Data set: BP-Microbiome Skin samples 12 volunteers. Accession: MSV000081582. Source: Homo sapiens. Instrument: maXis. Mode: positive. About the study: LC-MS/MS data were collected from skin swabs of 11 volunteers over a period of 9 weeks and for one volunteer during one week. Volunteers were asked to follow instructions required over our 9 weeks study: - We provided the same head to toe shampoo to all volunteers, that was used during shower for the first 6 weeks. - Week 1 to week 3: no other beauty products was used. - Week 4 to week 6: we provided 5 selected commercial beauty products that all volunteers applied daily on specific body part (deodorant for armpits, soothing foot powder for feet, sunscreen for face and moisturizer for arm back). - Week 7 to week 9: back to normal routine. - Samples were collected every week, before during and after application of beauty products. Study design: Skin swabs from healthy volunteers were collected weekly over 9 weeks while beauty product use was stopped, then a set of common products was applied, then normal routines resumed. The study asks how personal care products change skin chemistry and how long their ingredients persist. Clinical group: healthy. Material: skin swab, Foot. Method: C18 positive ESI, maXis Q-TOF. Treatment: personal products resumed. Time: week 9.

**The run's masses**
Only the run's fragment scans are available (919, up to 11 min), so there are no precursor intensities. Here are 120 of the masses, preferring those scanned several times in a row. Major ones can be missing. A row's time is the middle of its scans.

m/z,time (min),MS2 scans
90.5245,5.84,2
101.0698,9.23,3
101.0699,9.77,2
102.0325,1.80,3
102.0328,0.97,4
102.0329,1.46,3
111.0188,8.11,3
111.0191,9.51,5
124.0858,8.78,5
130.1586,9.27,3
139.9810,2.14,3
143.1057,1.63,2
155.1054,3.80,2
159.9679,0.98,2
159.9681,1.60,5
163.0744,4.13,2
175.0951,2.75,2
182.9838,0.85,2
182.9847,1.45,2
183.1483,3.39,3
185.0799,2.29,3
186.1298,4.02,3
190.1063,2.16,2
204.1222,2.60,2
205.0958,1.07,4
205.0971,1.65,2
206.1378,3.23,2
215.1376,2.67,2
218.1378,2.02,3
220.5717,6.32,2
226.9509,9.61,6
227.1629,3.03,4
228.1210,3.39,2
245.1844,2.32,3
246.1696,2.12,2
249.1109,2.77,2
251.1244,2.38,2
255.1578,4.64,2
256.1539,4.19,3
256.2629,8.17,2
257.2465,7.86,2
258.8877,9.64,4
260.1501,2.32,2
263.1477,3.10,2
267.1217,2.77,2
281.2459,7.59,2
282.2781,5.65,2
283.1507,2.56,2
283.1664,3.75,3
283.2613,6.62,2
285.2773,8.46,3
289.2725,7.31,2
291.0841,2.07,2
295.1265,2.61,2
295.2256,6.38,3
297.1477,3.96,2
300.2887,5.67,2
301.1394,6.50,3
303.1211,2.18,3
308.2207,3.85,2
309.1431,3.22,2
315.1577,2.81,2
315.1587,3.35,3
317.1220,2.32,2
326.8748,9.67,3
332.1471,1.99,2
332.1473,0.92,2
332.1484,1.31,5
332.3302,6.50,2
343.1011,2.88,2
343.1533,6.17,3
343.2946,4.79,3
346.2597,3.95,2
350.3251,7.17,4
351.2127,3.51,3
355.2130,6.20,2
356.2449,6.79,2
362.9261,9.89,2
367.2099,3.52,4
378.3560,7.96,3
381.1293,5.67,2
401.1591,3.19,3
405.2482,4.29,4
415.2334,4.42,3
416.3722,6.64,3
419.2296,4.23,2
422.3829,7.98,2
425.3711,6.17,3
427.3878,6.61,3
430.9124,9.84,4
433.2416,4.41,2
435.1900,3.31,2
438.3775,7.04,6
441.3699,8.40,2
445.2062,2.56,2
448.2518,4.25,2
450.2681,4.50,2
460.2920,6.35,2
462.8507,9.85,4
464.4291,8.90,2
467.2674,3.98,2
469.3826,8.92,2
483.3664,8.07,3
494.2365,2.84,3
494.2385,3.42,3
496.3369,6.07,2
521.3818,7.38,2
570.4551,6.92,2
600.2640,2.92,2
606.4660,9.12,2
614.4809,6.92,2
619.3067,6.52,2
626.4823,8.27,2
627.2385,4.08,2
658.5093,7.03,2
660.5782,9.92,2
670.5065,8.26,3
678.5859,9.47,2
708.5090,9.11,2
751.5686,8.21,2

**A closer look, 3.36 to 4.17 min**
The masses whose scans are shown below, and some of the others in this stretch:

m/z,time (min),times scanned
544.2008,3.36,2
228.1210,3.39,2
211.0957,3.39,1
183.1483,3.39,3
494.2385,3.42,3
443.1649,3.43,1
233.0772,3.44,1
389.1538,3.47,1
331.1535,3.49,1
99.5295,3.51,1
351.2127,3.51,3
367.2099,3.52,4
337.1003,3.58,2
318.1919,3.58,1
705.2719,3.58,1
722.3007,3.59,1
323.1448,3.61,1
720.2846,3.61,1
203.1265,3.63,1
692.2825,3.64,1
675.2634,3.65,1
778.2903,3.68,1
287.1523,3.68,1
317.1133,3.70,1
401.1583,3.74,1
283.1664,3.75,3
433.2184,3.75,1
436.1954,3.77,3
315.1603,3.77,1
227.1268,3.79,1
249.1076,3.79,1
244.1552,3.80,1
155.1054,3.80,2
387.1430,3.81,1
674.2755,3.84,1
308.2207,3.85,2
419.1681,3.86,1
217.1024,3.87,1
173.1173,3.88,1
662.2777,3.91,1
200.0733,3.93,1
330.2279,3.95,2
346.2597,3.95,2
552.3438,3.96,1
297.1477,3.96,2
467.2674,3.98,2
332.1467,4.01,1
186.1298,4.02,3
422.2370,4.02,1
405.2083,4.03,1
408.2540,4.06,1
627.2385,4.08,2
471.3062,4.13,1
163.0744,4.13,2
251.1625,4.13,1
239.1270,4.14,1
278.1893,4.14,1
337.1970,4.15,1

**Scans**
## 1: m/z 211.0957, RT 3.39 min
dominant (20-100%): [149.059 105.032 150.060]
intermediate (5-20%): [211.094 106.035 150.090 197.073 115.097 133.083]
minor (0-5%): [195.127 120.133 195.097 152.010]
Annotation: Tentatively 2-(2-Hydroxyethoxy)ethyl benzoate, O=C(OCCOCCO)c1ccccc1 (C11H14O4, [M+H]+). Likely class: Benzene and substituted derivatives. A better scan would help confirm this.
Candidates for C11H14O4 [M+H]+, with the chance of each:
- 2-(2-Hydroxyethoxy)ethyl benzoate, O=C(OCCOCCO)c1ccccc1 0.58
- other 0.42
Peaks:
- 211.094 precursor
- 149.059 C9H9O2+ (loss of C2H6O2)
- 105.032 C7H5O+

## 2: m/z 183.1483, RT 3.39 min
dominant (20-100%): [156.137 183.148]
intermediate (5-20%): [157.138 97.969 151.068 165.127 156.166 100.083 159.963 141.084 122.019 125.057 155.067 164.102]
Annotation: Ion C10H19N2O+, likely [M+H]+ of C10H18N2O; structure open. A better scan would help confirm this.
Peaks:
- 183.148 precursor
- 156.137 C9H18NO+ (loss of HCN)

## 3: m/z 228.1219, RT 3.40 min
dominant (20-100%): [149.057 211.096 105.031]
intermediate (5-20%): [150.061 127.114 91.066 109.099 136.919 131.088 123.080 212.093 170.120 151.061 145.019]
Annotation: Comes out with scan 1, and together they fit one molecule, C11H14O4, as [M+H]+ there and [M+NH4]+ here. That would make the ion C11H18NO4+.

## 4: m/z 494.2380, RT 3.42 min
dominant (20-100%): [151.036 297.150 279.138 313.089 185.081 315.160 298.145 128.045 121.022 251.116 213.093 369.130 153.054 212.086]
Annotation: Ion formula C25H36NO9+; adduct and structure open. A better scan would help confirm this.

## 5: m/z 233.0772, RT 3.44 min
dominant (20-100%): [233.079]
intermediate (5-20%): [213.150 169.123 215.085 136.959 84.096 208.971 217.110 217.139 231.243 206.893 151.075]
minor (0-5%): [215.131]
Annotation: Appears at about the same time as scan 1, and together they fit one molecule, C11H14O4, as [M+H]+ there and [M+Na]+ here. The ion is then C11H14NaO4+.

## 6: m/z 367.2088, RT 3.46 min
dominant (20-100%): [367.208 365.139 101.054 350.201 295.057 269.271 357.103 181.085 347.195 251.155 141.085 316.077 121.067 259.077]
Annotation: Ion formula probably C16H27N6O4+. A better scan would help confirm this. Some main peaks are unassigned, so the spectrum may be mixed.

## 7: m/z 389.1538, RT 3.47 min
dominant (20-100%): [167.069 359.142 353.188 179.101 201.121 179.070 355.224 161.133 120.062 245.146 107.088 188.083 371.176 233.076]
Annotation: Losses from the precursor: CH2O to 359.142. Small ions: 161.133 C12H17+.

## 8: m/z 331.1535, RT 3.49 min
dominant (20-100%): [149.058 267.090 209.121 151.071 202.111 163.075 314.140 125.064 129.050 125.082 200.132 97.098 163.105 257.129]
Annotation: Ion formula probably C19H23O5+. A better scan would help confirm this. Some main peaks are unassigned, so the spectrum may be mixed.

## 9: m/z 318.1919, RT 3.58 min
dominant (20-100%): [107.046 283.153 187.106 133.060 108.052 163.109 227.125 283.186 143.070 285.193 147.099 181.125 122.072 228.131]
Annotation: Losses from the precursor: H2O + NH3 to 283.153.

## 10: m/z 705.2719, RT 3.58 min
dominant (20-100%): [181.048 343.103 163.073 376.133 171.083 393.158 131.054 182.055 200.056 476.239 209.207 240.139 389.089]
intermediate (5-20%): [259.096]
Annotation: Ion C35H45O15+, likely [M+H]+ of C35H44O15; structure open. Likely class: Lignan glycosides. A better scan would help confirm this.
Candidates for C35H44O15 [M+H]+, with the chance of each:
- COc1cc(CC(CO)C(CO)Cc2ccc(OC3OC(COC(=O)c4cc(OC)c(O)c(OC)c4)C(O)C(O)C3O)c(OC)c2)ccc1O (in silico) 0.13
- other 0.87
Peaks:
- 393.158 C13H29O13+
- 343.103 C15H19O9+
- 259.096 C15H15O4+
- 181.048 C9H9O4+

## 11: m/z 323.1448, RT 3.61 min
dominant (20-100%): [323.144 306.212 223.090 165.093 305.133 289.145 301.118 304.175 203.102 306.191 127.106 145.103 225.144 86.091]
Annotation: Losses from the precursor: H2O to 305.133.

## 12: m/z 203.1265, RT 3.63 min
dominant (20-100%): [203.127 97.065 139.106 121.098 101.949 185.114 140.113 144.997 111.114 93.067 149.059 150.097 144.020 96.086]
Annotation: Ion formula C10H19O4+; adduct and structure open. A better scan would help confirm this. Some main peaks are unassigned, so the spectrum may be mixed.

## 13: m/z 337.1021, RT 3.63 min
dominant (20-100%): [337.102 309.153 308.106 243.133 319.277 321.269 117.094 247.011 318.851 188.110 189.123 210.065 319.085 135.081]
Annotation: Ion formula probably C18H18NaO5+. Another ion of the same compound would help confirm this. Some main peaks are unassigned, so the spectrum may be mixed.

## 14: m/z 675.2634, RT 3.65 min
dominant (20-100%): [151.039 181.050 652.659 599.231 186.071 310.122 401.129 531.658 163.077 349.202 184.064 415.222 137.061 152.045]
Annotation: Ion formula C34H43O14+; adduct and structure open. A better scan would help confirm this. Some main peaks are unassigned, so the spectrum may be mixed.

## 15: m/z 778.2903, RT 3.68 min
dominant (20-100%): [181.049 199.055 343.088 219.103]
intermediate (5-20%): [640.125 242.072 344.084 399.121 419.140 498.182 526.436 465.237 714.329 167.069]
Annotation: Ion formula probably C37H48NO17+.
Peaks:
- 498.182 C19H32NO14+
- 399.121 C25H19O5+
- 344.084 C10H18NO12+
- 343.088 C11H19O12+
- 181.049 C9H9O4+
- 167.069 C9H11O3+

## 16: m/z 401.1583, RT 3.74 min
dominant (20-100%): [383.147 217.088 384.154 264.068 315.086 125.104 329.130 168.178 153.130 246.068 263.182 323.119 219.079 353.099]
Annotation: Ion formula probably C22H25O7+. A better scan would help confirm this. Some main peaks are unassigned, so the spectrum may be mixed.

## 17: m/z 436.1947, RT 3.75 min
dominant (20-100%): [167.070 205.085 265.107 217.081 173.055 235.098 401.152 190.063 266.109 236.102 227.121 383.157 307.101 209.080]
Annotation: Ion formula probably C22H30NO8+.
Peaks:
- 265.107 C14H17O5+
- 235.098 C13H15O4+
- 209.080 C11H13O4+
- 205.085 C12H13O3+
- 190.063 C14H8N+
- 167.070 C9H11O3+

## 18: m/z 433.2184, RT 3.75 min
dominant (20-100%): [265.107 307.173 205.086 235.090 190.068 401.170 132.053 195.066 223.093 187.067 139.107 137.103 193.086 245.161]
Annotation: Ion formula probably C24H33O7+. A better scan would help confirm this. Some main peaks are unassigned, so the spectrum may be mixed.

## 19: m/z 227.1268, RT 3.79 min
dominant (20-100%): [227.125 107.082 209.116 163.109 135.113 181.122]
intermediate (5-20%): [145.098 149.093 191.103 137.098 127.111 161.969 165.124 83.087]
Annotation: Losses from the precursor: H2O to 209.116, CH2O2 to 181.122, CH2O2 + H2O to 163.109.

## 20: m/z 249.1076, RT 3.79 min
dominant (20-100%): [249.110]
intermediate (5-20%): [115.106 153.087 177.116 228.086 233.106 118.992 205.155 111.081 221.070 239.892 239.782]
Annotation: Ion formula probably C12H18NaO4+. Another ion of the same compound would help confirm this.

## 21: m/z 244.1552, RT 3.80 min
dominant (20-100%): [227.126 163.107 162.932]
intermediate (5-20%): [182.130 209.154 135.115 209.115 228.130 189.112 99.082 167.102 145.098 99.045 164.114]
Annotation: Ion formula probably C12H22NO4+.
Peaks:
- 227.126 C12H19O4+ (loss of NH3)
- 209.115 C12H17O3+ (loss of H2O + NH3)
- 189.112 C9H17O4+ (loss of C3H5N)
- 135.115 C10H15+
- 99.082 C6H11O+
- 99.045 C5H7O2+

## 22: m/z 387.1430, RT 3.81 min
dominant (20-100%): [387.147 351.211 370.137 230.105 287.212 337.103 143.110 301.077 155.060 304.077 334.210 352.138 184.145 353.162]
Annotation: Ion formula probably C21H23O7+. A better scan would help confirm this. Some main peaks are unassigned, so the spectrum may be mixed.

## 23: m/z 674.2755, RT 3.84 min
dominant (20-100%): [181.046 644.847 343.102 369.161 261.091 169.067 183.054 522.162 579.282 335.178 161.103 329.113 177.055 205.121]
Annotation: Ion formula probably C34H44NO13+. A better scan would help confirm this.
Peaks:
- 522.162 C24H28NO12+
- 369.161 C29H21+
- 343.102 C15H19O9+
- 335.178 C26H23+
- 261.091 C18H13O2+
- 205.121 C13H17O2+
- 177.055 C10H9O3+

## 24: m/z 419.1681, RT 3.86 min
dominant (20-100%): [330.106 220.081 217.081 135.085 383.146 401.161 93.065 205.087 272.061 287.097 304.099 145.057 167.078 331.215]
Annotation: Ion formula probably C22H27O8+. A better scan would help confirm this. Some main peaks are unassigned, so the spectrum may be mixed.

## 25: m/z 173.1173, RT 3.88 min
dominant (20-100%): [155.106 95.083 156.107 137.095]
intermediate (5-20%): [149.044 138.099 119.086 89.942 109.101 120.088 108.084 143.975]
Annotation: Ion C9H17O3+, likely [M+H]+ of C9H16O3; structure open. A better scan would help confirm this.
Candidates for C9H16O3 [M+H]+, with the chance of each:
- Hexacyclonate, O=C(O)CC1(CO)CCCCC1 0.22
- 6-(2-hydroxybutyl)oxan-2-one, CCC(O)CC1CCCC(=O)O1 0.08
- FA 9:1+1O, O=CCCCCCCCC(=O)O 0.07
- 8-oxo-nonanoic acid, CC(=O)CCCCCCC(=O)O 0.06
- other 0.57
Peaks:
- 155.106 C9H15O2+ (loss of H2O)
- 137.095 C9H13O+ (loss of 2 H2O)
- 119.086 C9H11+ (loss of 3 H2O)
- 109.101 C8H13+ (loss of CH2O2 + H2O)

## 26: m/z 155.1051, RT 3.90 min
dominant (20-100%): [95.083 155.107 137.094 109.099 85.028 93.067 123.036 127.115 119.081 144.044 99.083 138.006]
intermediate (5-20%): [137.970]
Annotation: Appears at about the same time as scan 25, and the two masses fit one molecule, C9H16O3, as [M+H]+ there and [M+H-H2O]+ here. That would make the ion C9H15O2+.

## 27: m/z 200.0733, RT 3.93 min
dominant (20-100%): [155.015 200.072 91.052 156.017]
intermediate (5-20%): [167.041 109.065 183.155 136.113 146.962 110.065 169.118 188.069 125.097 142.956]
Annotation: Ion C9H14NO2S+, likely [M+H]+ of C9H13NO2S; structure open.
Candidates for C9H13NO2S [M+H]+, with the chance of each:
- N-Ethyl-o-toluenesulfonamide, CCNS(=O)(=O)c1ccccc1C 0.18
- N1,N1,4-trimethylbenzene-1-sulfonamide, Cc1ccc(S(=O)(=O)N(C)C)cc1 0.13
- Ethyl tosylamide, CCNS(=O)(=O)c1ccc(C)cc1 0.10
- other 0.59
Peaks:
- 200.072 precursor
- 155.015 C7H7O2S+ (loss of C2H7N)
- 136.113 C9H14N+ (loss of O2S)
- 125.097 C8H13O+ (loss of CHNOS)
- 109.065 C7H9O+ (loss of C2H5NOS)

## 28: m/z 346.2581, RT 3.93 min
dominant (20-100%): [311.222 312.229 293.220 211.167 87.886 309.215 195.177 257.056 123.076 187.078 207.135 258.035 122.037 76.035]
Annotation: Ion formula probably C18H36NO5+. A better scan would help confirm this. Some main peaks are unassigned, so the spectrum may be mixed.

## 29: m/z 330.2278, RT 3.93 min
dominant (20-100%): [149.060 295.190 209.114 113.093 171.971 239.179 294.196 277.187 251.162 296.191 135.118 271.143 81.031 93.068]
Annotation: Ion formula probably C17H32NO5+. Some main peaks are unassigned, so the spectrum may be mixed.

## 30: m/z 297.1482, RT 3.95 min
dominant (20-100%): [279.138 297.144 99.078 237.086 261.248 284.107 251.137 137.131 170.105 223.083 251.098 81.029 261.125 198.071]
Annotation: Losses from the precursor: H2O to 279.138, 2 H2O to 261.125.

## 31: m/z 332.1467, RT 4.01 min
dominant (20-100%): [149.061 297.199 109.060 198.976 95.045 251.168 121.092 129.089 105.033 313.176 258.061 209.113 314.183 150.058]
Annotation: Ion formula probably C18H22NO5+. A better scan would help confirm this. Some main peaks are unassigned, so the spectrum may be mixed.

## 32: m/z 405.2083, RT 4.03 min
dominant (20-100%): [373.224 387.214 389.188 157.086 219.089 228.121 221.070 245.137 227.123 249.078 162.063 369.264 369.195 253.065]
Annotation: Unknown.

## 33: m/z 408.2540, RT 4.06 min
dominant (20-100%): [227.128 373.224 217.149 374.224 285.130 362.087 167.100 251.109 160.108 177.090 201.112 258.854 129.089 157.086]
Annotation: No annotation.

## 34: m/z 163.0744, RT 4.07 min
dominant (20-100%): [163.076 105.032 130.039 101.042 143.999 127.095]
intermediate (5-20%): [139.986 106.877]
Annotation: Ion formula C10H11O2+; adduct and structure open. A better scan would help confirm this.

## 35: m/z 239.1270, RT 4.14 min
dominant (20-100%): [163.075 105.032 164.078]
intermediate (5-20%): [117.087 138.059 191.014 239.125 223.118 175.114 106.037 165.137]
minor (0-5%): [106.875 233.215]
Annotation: Ion C13H19O4+, likely [M+H]+ of C13H18O4; structure open. A better scan would help confirm this.
Candidates for C13H18O4 [M+H]+, with the chance of each:
- 1-(2-hydroxypropoxy)propan-2-yl benzoate, CC(O)COCC(C)OC(=O)c1ccccc1 0.17
- 1-(1-hydroxypropan-2-yloxy)propan-2-yl benzoate, CC(CO)OCC(C)OC(=O)c1ccccc1 0.08
- 2-(2-hydroxypropoxy)propyl benzoate, CC(O)COC(C)COC(=O)c1ccccc1 0.08
- 3-(3-hydroxypropoxy)propyl benzoate, O=C(OCCCOCCCO)c1ccccc1 0.05
- 2-(1-hydroxypropan-2-yloxy)propyl benzoate, CC(CO)OC(C)COC(=O)c1ccccc1 0.04
- other 0.58
Peaks:
- 163.075 C10H11O2+ (loss of C3H8O2)
- 105.032 C7H5O+

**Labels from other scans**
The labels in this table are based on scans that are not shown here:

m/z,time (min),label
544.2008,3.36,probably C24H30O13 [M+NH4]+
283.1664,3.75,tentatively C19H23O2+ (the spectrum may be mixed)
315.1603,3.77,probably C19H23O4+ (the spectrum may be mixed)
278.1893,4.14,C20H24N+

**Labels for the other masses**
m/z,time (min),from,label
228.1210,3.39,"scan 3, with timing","probably [M+NH4]+ of the molecule that gives 211.0957 (tentatively 2-(2-Hydroxyethoxy)ethyl benzoate), usually a lab contaminant"
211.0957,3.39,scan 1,"tentatively 2-(2-Hydroxyethoxy)ethyl benzoate, C11H14O4 [M+H]+, usually a lab contaminant"
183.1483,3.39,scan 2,probably C10H18N2O [M+H]+
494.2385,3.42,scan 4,probably C25H36NO9+
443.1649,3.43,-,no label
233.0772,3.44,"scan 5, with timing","probably [M+Na]+ of the molecule that gives 211.0957 (tentatively 2-(2-Hydroxyethoxy)ethyl benzoate), usually a lab contaminant"
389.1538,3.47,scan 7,no label
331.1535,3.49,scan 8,tentatively C19H23O5+ (the spectrum may be mixed)
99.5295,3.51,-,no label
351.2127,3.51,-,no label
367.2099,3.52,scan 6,tentatively C16H27N6O4+ (the spectrum may be mixed)
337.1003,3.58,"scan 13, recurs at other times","tentatively C18H18NaO5+ (the spectrum may be mixed) (perhaps background, or a peak's tail)"
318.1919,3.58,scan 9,no label
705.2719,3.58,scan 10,probably C35H44O15 [M+H]+
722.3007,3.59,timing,probably [M+NH4]+ of the molecule that gives 705.2719 (C35H44O15)
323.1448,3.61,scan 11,no label
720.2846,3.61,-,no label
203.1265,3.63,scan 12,probably C10H19O4+ (the spectrum may be mixed)
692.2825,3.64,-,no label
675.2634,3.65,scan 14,probably C34H43O14+ (the spectrum may be mixed)
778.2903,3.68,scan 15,tentatively C37H48NO17+
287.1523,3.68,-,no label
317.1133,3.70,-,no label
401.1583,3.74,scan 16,tentatively C22H25O7+ (the spectrum may be mixed)
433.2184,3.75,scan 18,tentatively C24H33O7+ (the spectrum may be mixed)
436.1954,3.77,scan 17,tentatively C22H30NO8+
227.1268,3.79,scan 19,no label
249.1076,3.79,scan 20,tentatively C12H18NaO4+
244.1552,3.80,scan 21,tentatively C12H22NO4+
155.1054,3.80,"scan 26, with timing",probably [M+H-H2O]+ of the molecule that gives 173.1173 (C9H16O3)
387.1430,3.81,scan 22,tentatively C21H23O7+ (the spectrum may be mixed)
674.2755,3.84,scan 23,tentatively C34H44NO13+
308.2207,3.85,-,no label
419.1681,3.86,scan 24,tentatively C22H27O8+ (the spectrum may be mixed)
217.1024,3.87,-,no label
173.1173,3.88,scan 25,probably C9H16O3 [M+H]+
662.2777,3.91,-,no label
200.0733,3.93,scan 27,probably C9H13NO2S [M+H]+
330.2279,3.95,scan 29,tentatively C17H32NO5+ (the spectrum may be mixed)
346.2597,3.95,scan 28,tentatively C18H36NO5+ (the spectrum may be mixed)
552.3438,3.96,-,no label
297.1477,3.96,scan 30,no label
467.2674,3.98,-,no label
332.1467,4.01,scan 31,tentatively C18H22NO5+ (the spectrum may be mixed)
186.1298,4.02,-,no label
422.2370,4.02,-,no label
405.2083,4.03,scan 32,no label
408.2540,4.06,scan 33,no label
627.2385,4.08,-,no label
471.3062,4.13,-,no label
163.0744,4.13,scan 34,probably C10H11O2+
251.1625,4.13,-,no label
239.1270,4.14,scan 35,probably C13H18O4 [M+H]+
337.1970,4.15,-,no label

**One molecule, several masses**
- At 3.39 min, 3 masses probably come from one molecule, tentatively 2-(2-Hydroxyethoxy)ethyl benzoate (C11H14O4), usually a lab contaminant: 211.0957 [M+H]+, 233.0772 [M+Na]+ and 228.1210 [M+NH4]+.
- At 3.58 min, 2 masses probably come from one molecule, C35H44O15: 705.2719 [M+H]+ and 722.3007 [M+NH4]+.
- At 3.88 min, 2 masses probably come from one molecule, C9H16O3: 173.1173 [M+H]+ and 155.1054 [M+H-H2O]+.